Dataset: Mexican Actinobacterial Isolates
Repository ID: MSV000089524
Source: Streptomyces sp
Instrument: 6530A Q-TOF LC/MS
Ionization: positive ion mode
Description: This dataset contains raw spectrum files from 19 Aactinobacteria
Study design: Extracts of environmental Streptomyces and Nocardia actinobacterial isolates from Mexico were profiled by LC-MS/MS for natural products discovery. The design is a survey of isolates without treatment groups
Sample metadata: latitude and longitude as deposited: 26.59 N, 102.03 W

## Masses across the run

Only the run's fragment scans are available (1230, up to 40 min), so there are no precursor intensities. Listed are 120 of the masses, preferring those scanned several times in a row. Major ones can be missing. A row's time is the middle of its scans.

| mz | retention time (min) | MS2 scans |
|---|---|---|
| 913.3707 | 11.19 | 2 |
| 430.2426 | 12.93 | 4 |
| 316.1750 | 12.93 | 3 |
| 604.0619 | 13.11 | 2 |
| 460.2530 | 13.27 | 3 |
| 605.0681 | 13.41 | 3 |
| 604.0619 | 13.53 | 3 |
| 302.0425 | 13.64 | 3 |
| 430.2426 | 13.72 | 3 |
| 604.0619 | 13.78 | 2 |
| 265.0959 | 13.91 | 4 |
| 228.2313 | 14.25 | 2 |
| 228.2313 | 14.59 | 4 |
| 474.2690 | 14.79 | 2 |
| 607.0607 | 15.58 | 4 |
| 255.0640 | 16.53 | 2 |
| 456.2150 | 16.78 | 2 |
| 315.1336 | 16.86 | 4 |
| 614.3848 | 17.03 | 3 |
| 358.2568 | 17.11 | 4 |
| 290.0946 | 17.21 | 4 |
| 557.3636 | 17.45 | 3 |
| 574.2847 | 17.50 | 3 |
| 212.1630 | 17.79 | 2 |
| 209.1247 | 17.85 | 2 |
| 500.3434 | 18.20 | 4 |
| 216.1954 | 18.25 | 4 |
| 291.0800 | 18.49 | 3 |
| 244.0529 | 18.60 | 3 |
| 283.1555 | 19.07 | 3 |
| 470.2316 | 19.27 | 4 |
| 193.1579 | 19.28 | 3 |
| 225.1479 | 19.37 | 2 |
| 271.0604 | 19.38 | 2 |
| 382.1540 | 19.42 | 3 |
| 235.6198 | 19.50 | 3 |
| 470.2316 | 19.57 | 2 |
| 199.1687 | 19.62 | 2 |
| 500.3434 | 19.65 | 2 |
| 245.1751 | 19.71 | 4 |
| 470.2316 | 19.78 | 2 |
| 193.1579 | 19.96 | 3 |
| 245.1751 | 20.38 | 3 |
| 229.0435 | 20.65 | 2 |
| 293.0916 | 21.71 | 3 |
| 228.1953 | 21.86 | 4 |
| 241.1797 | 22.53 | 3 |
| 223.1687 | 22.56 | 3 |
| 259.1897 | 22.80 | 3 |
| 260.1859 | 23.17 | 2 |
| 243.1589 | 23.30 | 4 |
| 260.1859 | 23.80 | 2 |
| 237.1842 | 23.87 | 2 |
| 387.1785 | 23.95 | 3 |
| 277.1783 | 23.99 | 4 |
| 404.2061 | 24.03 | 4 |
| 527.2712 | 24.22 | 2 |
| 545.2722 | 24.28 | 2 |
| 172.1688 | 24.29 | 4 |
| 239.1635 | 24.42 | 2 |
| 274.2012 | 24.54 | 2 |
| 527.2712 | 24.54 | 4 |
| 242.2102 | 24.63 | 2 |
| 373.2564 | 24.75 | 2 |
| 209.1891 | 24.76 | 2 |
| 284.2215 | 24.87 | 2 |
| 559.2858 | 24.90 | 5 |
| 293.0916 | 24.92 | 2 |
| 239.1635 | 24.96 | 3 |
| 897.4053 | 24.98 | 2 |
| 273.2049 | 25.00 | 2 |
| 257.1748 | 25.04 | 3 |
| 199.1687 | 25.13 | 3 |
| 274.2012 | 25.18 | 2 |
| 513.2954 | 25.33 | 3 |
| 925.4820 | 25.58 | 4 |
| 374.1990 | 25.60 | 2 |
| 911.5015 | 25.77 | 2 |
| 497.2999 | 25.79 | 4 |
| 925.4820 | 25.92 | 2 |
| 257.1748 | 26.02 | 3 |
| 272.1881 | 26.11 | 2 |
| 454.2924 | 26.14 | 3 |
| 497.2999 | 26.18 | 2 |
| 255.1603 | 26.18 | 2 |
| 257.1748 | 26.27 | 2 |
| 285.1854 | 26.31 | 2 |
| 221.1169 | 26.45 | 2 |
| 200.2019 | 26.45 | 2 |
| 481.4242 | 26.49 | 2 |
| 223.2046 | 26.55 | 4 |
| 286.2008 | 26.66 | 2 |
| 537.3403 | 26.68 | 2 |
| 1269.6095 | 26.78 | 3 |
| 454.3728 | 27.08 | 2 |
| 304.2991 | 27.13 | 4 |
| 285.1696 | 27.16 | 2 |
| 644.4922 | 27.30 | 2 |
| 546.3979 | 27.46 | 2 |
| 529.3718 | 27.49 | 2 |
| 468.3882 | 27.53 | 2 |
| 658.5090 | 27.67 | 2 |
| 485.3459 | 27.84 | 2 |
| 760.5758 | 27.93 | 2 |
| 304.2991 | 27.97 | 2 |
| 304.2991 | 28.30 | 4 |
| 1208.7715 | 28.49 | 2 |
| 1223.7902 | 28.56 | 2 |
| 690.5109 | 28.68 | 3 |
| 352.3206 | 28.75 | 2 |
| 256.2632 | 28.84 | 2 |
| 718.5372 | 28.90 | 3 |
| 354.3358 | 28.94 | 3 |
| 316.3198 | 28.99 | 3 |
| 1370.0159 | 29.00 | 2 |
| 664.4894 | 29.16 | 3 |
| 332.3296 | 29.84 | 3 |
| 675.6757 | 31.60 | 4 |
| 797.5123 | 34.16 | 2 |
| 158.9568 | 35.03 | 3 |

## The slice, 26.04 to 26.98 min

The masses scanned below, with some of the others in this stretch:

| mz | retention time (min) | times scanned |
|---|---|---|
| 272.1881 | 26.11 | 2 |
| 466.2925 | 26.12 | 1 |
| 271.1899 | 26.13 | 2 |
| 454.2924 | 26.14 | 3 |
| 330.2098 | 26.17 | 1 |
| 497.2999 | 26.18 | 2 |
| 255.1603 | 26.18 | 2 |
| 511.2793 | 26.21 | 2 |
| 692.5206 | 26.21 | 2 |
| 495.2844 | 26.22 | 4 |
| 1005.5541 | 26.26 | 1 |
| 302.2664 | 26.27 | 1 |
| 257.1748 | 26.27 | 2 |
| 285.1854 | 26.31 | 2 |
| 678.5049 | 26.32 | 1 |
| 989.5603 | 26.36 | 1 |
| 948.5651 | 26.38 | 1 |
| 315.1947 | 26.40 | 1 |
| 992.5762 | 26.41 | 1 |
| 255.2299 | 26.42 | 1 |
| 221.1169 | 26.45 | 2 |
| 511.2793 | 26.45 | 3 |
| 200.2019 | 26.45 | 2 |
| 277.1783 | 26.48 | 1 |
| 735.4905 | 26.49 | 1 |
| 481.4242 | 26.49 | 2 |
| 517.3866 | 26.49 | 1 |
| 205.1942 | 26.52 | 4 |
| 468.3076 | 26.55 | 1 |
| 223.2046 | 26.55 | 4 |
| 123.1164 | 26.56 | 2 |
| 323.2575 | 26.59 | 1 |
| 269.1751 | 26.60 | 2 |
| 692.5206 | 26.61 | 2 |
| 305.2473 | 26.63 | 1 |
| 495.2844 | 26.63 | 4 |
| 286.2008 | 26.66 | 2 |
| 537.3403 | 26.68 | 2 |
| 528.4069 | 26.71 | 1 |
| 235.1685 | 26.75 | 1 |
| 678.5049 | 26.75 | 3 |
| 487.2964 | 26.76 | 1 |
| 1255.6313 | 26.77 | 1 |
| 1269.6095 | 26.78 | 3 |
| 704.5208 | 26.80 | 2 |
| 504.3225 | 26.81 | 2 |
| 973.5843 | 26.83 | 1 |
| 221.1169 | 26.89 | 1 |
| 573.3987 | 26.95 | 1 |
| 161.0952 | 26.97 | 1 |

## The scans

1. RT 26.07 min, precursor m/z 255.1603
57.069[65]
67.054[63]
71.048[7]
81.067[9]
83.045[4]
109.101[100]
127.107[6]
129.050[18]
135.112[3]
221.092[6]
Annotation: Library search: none. Formula candidates: C14H23O4+, score 0.59; C15H19N4+, score 0.40. The first would be C14H22O4 as [M+H]+. Under C14H23O4+: assigned product ions: 109.101 C8H13+, 71.048 C4H7O+, 67.054 C5H7+, 57.069 C4H9+. Losses from the precursor: C6H10O4 to 109.101.

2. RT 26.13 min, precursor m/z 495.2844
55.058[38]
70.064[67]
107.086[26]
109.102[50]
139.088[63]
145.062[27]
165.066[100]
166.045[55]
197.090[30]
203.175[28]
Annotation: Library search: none. No formula scored well. Small ions: 109.102 C8H13+, 70.064 C4H8N+. Often a marker: 70.064 (proline immonium); isomers are possible.

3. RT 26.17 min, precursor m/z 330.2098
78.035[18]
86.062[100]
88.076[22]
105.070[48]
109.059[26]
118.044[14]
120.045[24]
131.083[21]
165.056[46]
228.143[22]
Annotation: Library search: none. Formula candidates: C17H32NO3S+, score 0.48. Small ions: 88.076 C4H10NO+, 86.062 C4H8NO+.

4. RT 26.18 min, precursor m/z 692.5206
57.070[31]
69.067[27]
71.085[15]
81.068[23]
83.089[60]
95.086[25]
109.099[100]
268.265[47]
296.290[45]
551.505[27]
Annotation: C37H75NO8P+; most likely C37H74NO8P as [M+H]+. No structure assigned. Likely class: Glycerophospholipids.
Peak assignments:
  m/z 57.070 C4H9+
  m/z 71.085 C5H11+
  m/z 81.068 C6H9+
  m/z 95.086 C7H11+
  m/z 109.099 C8H13+
  m/z 268.265 C17H34NO+
  m/z 551.505 C35H67O4+

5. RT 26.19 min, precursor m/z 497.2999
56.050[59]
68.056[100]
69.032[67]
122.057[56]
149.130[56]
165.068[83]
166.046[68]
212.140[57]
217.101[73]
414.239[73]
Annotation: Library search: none. No formula scored well. Small ions: 56.050 C3H6N+.

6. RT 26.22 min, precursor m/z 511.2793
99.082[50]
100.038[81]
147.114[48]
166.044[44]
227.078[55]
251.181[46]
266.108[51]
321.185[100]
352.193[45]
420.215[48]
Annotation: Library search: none. No formula scored well. Losses from the precursor: C3H9NO2 to 420.215. Small ions: 99.082 C6H11O+.

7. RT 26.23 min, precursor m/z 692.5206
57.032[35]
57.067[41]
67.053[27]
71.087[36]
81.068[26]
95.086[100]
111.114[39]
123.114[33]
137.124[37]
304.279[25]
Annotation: C37H75NO8P+; most likely C37H74NO8P as [M+H]+. No structure assigned.
Peak assignments:
  m/z 57.032 C3H5O+
  m/z 67.053 C5H7+
  m/z 71.087 C5H11+
  m/z 95.086 C7H11+

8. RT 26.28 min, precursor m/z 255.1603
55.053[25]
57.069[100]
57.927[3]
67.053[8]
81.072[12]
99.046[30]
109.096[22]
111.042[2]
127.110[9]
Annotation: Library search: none. Formula candidates: C14H23O4+, score 0.48; C15H19N4+, score 0.26. Small ions: 57.069 C4H9+, 55.053 C4H7+.

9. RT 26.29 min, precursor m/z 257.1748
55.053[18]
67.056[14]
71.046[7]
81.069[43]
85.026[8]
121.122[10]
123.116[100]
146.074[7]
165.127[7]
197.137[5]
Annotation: Ion formula probably C14H25O4+.
Peak assignments:
  m/z 55.053 C4H7+
  m/z 81.069 C6H9+
  m/z 123.116 C9H15+
  m/z 165.127 C11H17O+

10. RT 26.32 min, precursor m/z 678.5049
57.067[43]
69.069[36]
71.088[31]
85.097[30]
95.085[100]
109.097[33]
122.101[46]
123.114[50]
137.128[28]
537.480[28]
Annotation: The ion is C36H73NO8P+. This scan alone may not settle the call. Much of the strong signal is not assigned to this ion.

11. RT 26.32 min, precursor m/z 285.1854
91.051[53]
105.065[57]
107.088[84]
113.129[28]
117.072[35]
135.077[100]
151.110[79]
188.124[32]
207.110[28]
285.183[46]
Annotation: Ion formula probably C19H25O2+. Much of the strong signal is not assigned to this ion.

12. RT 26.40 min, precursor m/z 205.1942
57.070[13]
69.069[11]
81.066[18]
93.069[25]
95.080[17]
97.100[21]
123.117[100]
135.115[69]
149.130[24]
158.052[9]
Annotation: The ion is C15H25+.
Peak assignments:
  m/z 57.070 C4H9+
  m/z 69.069 C5H9+
  m/z 93.069 C7H9+
  m/z 97.100 C7H13+
  m/z 123.117 C9H15+
  m/z 135.115 C10H15+

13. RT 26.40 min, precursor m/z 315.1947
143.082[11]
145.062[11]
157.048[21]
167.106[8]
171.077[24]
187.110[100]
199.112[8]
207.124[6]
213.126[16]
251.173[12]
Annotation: [M+H]+ of C20H26O3; probably CC(C)c1ccc2c(c1)C(=O)CC1C(C)(C(=O)O)CCCC21C or a near isomer. This scan alone may not settle the call.
Peak assignments:
  m/z 167.106 C10H15O2+
  m/z 187.110 C13H15O+
  m/z 199.112 C14H15O+
  m/z 213.126 C15H17O+
Possible structures for C20H26O3 [M+H]+ (probability):
  CC(C)c1ccc2c(c1)C(=O)CC1C(C)(C(=O)O)CCCC21C 0.27
  CC(C)c1ccc2c(c1)C(=O)CC1C(C)(OC=O)CCCC21C 0.10
  C=CCOc1ccc2c(c1)C1(C)CCCC(C)(C(=O)O)C1CC2 0.05
  other 0.58

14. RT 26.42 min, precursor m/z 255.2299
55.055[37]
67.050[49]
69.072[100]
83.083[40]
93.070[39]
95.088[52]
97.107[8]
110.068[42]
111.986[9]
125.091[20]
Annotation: C16H31O2+; most likely C16H30O2 as [M+H]+. No structure assigned. Much of the strong signal is not assigned to this ion.

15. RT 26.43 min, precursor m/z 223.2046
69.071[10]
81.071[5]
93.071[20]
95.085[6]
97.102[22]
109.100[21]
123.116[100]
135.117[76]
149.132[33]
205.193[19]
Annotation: The ion is C15H27O+.
Peak assignments:
  m/z 69.071 C5H9+
  m/z 81.071 C6H9+
  m/z 93.071 C7H9+
  m/z 95.085 C7H11+
  m/z 97.102 C7H13+
  m/z 109.100 C8H13+
  m/z 123.116 C9H15+
  m/z 135.117 C10H15+
  m/z 149.132 C11H17+
  m/z 205.193 C15H25+

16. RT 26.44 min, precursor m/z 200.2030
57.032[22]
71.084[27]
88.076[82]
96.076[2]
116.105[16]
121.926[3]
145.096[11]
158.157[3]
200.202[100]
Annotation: Ion formula probably C12H26NO+.
Peak assignments:
  m/z 57.032 C3H5O+
  m/z 71.084 C5H11+
  m/z 88.076 C4H10NO+
  m/z 116.105 C6H14NO+
  m/z 200.202 C12H26NO+ precursor
Possible structures for C12H25NO [M+H]+ (probability):
  Dodecanamide, CCCCCCCCCCCC(N)=O 0.46
  other 0.54

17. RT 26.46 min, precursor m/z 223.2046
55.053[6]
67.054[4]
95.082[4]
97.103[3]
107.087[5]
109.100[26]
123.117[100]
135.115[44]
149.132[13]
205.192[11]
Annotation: C15H27O+; most likely C15H26O as [M+H]+. No structure assigned.
Peak assignments:
  m/z 55.053 C4H7+
  m/z 107.087 C8H11+
  m/z 109.100 C8H13+
  m/z 123.117 C9H15+
  m/z 135.115 C10H15+
  m/z 149.132 C11H17+

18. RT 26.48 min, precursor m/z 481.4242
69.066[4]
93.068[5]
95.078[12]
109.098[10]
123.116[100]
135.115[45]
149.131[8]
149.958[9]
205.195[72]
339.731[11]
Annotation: The ion is C30H57O4+.
Peak assignments:
  m/z 93.068 C7H9+
  m/z 123.116 C9H15+
  m/z 135.115 C10H15+
  m/z 149.131 C11H17+
  m/z 205.195 C15H25+
Possible structures for C15H28O2 [2M+H]+ (probability):
  CC(C)(O)C1CCC2(C)CCCC(C)(O)C2C1 0.08
  4-[2-(4-hydroxycyclohexyl)propan-2-yl]cyclohexan-1-ol, CC(C)(C1CCC(O)CC1)C1CCC(O)CC1 0.06
  other 0.86

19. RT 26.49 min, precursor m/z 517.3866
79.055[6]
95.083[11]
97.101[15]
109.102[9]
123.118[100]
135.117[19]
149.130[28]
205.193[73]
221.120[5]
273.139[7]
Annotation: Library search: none. Formula candidates: C27H53N2O7+, score 0.15. Small ions: 123.118 C9H15+, 109.102 C8H13+, 97.101 C7H13+, 79.055 C6H7+.

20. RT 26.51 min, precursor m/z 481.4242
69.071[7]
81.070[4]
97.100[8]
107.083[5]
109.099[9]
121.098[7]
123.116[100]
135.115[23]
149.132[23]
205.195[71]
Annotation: The ion is C30H57O4+.
Peak assignments:
  m/z 69.071 C5H9+
  m/z 81.070 C6H9+
  m/z 97.100 C7H13+
  m/z 123.116 C9H15+
  m/z 135.115 C10H15+
  m/z 149.132 C11H17+
  m/z 205.195 C15H25+
Possible structures for C15H28O2 [2M+H]+ (probability):
  CC(C)(O)C1CCC2(C)CCCC(C)(O)C2C1 0.08
  4-[2-(4-hydroxycyclohexyl)propan-2-yl]cyclohexan-1-ol, CC(C)(C1CCC(O)CC1)C1CCC(O)CC1 0.06
  other 0.86

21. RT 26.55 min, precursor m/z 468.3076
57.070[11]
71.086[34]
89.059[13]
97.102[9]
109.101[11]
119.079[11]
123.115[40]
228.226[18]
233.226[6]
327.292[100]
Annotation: LPE 17:0, C22H46NO7P, [M+H]+; lysophosphatidylethanolamine by its class-specific fragments.
Peak assignments:
  m/z 57.070 C4H9+
  m/z 71.086 C5H11+
  m/z 89.059 C4H9O2+
  m/z 97.102 C7H13+
  m/z 109.101 C8H13+
  m/z 123.115 C9H15+
  m/z 233.226 C17H29+
  m/z 327.292 C20H39O3+

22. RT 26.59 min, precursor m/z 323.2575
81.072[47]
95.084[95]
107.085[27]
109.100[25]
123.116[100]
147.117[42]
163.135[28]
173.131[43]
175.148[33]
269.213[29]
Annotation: The ion is C20H35O3+.
Peak assignments:
  m/z 81.072 C6H9+
  m/z 95.084 C7H11+
  m/z 107.085 C8H11+
  m/z 109.100 C8H13+
  m/z 123.116 C9H15+
  m/z 147.117 C11H15+
  m/z 173.131 C13H17+
  m/z 175.148 C13H19+
  m/z 269.213 C16H29O3+

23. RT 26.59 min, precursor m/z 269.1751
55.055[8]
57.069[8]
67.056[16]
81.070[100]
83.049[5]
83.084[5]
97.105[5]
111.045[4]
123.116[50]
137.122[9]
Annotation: Ion formula probably C15H25O4+.
Peak assignments:
  m/z 55.055 C4H7+
  m/z 57.069 C4H9+
  m/z 81.070 C6H9+
  m/z 83.049 C5H7O+
  m/z 83.084 C6H11+
  m/z 111.045 C6H7O2+
  m/z 123.116 C9H15+

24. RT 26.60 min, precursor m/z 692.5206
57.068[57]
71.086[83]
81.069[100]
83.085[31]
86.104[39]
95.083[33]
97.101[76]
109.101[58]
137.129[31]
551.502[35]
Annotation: Fragments are those of a phosphatidylethanolamine. Mass fits PE 32:0, C37H74NO8P, as [M+H]+. Sum composition; the individual chains are not resolved.
Peak assignments:
  m/z 57.068 C4H9+
  m/z 71.086 C5H11+
  m/z 81.069 C6H9+
  m/z 83.085 C6H11+
  m/z 97.101 C7H13+
  m/z 109.101 C8H13+
  m/z 551.502 C35H67O4+

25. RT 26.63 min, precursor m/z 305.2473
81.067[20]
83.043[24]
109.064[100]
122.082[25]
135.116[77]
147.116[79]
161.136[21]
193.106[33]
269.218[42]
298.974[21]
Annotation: Ion formula probably C20H33O2+.
Peak assignments:
  m/z 109.064 C7H9O+
  m/z 135.116 C10H15+
  m/z 147.116 C11H15+

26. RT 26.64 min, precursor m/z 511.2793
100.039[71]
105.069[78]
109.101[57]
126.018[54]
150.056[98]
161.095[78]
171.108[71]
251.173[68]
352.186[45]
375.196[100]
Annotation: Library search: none. No formula scored well.

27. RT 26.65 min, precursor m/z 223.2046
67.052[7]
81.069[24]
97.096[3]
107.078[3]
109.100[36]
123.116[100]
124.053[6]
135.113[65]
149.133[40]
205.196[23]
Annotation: C15H27O+; most likely C15H26O as [M+H]+. No structure assigned.
Peak assignments:
  m/z 67.052 C5H7+
  m/z 81.069 C6H9+
  m/z 109.100 C8H13+
  m/z 123.116 C9H15+
  m/z 149.133 C11H17+
  m/z 205.196 C15H25+

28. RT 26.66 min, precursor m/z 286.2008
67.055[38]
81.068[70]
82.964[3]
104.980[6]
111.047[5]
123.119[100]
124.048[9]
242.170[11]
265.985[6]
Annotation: Ion formula probably C15H28NO4+. Much of the strong signal is not assigned to this ion.

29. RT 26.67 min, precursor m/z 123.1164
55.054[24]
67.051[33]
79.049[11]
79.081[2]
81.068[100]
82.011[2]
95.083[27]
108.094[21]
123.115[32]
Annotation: Ion formula probably C9H15+. Possibly formed in the source.
Peak assignments:
  m/z 55.054 C4H7+
  m/z 81.068 C6H9+
  m/z 123.115 C9H15+ precursor

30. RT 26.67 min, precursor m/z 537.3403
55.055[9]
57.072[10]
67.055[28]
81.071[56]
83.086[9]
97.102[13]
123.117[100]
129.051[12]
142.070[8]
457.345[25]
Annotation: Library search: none. No formula scored well. Small ions: 97.102 C7H13+, 83.086 C6H11+, 81.071 C6H9+, 67.055 C5H7+, 55.055 C4H7+.

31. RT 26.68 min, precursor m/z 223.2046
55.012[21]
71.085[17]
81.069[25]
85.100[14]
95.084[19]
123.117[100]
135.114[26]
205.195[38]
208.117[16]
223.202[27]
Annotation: Ion formula probably C15H27O+.
Peak assignments:
  m/z 71.085 C5H11+
  m/z 81.069 C6H9+
  m/z 85.100 C6H13+
  m/z 95.084 C7H11+
  m/z 123.117 C9H15+
  m/z 205.195 C15H25+

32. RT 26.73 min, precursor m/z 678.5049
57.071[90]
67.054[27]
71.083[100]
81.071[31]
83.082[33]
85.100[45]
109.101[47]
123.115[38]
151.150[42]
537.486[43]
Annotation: phosphatidylethanolamine; PE 31:0; C36H72NO8P; [M+H]+.
Peak assignments:
  m/z 57.071 C4H9+
  m/z 67.054 C5H7+
  m/z 81.071 C6H9+
  m/z 85.100 C6H13+
  m/z 109.101 C8H13+
  m/z 123.115 C9H15+
  m/z 151.150 C11H19+
  m/z 537.486 C34H65O4+

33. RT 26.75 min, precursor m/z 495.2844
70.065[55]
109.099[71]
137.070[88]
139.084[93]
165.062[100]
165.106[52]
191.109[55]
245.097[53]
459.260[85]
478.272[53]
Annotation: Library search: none. No formula scored well. Losses from the precursor: 2 H2O to 459.260. Small ions: 70.065 C4H8N+. Often a marker: 70.065 (proline immonium); isomers are possible.

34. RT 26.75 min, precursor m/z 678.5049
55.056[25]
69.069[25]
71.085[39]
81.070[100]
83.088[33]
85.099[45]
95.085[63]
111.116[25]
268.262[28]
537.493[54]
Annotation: PE 31:0, C36H72NO8P, [M+H]+; phosphatidylethanolamine by its class-specific fragments.
Peak assignments:
  m/z 69.069 C5H9+
  m/z 71.085 C5H11+
  m/z 81.070 C6H9+
  m/z 95.085 C7H11+
  m/z 111.116 C8H15+
  m/z 268.262 C17H34NO+
  m/z 537.493 C34H65O4+

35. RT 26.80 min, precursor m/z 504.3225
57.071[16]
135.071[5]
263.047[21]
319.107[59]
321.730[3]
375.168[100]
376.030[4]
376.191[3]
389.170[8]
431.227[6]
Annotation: [M+NH4]+ of C29H43O4P; best candidate, uncertain: CC(C)(C)c1cc2c(c(C(C)(C)C)c1)OP(=O)(O)Oc1c(cc(C(C)(C)C)cc1C(C)(C)C)C2.
Peak assignments:
  m/z 57.071 C4H9+
  m/z 319.107 C17H20O4P+
  m/z 375.168 C21H28O4P+
Possible structures for C29H43O4P [M+NH4]+ (probability):
  CC(C)(C)c1cc2c(c(C(C)(C)C)c1)OP(=O)(O)Oc1c(cc(C(C)(C)C)cc1C(C)(C)C)C2 0.60
  other 0.40

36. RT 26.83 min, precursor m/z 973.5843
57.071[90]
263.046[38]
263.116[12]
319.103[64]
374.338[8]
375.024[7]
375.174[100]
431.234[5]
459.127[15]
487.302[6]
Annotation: Elutes with scan 35, and together they fit one molecule, C29H43O4P, as [M+NH4]+ there and [2M+H]+ here. The ion is then C58H87O8P2+.
Peak assignments:
  m/z 57.071 C4H9+

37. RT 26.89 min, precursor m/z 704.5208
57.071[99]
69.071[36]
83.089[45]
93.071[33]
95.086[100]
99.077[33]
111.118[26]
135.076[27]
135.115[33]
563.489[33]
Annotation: The ion is C38H75NO8P+. Likely class: Glycerophospholipids.
Peak assignments:
  m/z 57.071 C4H9+
  m/z 69.071 C5H9+
  m/z 93.071 C7H9+
  m/z 95.086 C7H11+
  m/z 111.118 C8H15+
  m/z 135.115 C10H15+

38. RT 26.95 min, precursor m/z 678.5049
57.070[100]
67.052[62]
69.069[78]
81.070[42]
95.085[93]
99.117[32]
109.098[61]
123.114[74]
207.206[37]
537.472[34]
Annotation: The ion is C36H73NO8P+. Likely class: Glycerophospholipids.
Peak assignments:
  m/z 57.070 C4H9+
  m/z 69.069 C5H9+
  m/z 81.070 C6H9+
  m/z 95.085 C7H11+
  m/z 99.117 C7H15+

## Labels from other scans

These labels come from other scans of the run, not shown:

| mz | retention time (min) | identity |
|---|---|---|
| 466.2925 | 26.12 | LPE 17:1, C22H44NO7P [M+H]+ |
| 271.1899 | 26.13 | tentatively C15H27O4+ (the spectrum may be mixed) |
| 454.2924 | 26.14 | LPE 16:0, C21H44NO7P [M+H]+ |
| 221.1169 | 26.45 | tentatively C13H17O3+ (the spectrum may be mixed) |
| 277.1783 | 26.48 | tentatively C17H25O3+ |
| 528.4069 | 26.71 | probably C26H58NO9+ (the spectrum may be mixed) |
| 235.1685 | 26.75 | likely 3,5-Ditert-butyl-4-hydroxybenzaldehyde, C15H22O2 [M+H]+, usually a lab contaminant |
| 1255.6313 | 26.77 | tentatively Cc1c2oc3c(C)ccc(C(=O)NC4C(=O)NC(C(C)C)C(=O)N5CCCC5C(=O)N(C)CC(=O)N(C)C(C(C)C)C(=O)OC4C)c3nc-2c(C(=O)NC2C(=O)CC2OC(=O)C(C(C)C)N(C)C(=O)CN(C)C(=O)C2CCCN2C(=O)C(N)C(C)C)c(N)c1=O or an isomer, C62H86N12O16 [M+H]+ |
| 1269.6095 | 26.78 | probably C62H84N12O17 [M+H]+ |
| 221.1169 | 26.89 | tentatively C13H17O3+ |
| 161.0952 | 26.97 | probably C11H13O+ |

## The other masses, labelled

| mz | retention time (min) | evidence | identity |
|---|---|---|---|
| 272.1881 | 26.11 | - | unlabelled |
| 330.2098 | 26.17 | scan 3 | unlabelled |
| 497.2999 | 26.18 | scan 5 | unlabelled |
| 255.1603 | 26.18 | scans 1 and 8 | unlabelled |
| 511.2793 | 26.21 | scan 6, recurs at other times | unlabelled (perhaps background, or a peak's tail) |
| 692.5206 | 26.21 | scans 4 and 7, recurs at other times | probably C37H74NO8P [M+H]+ (perhaps background, or a peak's tail) |
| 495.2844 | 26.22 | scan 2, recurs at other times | unlabelled (perhaps background, or a peak's tail) |
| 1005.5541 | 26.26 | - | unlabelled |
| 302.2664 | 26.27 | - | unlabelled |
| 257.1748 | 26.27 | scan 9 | tentatively C14H25O4+ |
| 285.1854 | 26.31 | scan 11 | tentatively C19H25O2+ (the spectrum may be mixed) |
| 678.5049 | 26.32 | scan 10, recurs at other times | probably C36H73NO8P+ (the spectrum may be mixed) (perhaps background, or a peak's tail) |
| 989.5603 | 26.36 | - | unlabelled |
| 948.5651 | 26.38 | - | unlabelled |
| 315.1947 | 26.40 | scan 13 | likely CC(C)c1ccc2c(c1)C(=O)CC1C(C)(C(=O)O)CCCC21C or an isomer, C20H26O3 [M+H]+ |
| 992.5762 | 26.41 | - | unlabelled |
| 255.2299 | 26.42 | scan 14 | probably C16H30O2 [M+H]+ (the spectrum may be mixed) |
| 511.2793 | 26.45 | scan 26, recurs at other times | unlabelled (perhaps background, or a peak's tail) |
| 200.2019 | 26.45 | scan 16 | tentatively C12H26NO+ |
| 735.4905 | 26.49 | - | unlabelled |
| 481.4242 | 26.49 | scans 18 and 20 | C30H57O4+ |
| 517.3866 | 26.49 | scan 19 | unlabelled |
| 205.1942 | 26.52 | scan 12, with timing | probably [M+H-H2O]+ of the molecule that gives 223.2046 (C15H26O) |
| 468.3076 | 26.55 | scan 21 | LPE 17:0, C22H46NO7P [M+H]+ |
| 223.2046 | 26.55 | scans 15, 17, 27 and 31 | probably C15H26O [M+H]+ |
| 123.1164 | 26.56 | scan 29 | tentatively C9H15+ |
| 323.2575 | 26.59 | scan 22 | C20H35O3+ |
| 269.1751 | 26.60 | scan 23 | tentatively C15H25O4+ |
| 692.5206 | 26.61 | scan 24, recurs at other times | PE 32:0, C37H74NO8P [M+H]+ (perhaps background, or a peak's tail) |
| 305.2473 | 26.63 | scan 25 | tentatively C20H33O2+ |
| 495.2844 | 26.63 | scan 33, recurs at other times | unlabelled (perhaps background, or a peak's tail) |
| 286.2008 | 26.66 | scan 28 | tentatively C15H28NO4+ (the spectrum may be mixed) |
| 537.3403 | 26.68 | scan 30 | unlabelled |
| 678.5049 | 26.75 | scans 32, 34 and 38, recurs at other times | PE 31:0, C36H72NO8P [M+H]+ (perhaps background, or a peak's tail) |
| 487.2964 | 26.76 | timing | probably [M+H]+ of the molecule that gives 504.3225 (C29H43O4P), usually a lab contaminant |
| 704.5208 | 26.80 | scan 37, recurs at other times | C38H75NO8P+ (perhaps background, or a peak's tail) |
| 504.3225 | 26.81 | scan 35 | tentatively CC(C)(C)c1cc2c(c(C(C)(C)C)c1)OP(=O)(O)Oc1c(cc(C(C)(C)C)cc1C(C)(C)C)C2, C29H43O4P [M+NH4]+, usually a lab contaminant |
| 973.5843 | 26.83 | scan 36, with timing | probably [2M+H]+ of the molecule that gives 504.3225 (C29H43O4P), usually a lab contaminant |
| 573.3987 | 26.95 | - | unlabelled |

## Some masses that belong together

- At 26.55 min, 2 masses probably come from one molecule, C15H26O: 223.2046 [M+H]+ and 205.1942 [M+H-H2O]+.
- At 26.81 min, 3 masses probably come from one molecule, tentatively CC(C)(C)c1cc2c(c(C(C)(C)C)c1)OP(=O)(O)Oc1c(cc(C(C)(C)C)cc1C(C)(C)C)C2 (C29H43O4P), usually a lab contaminant: 504.3225 [M+NH4]+, 487.2964 [M+H]+ and 973.5843 [2M+H]+.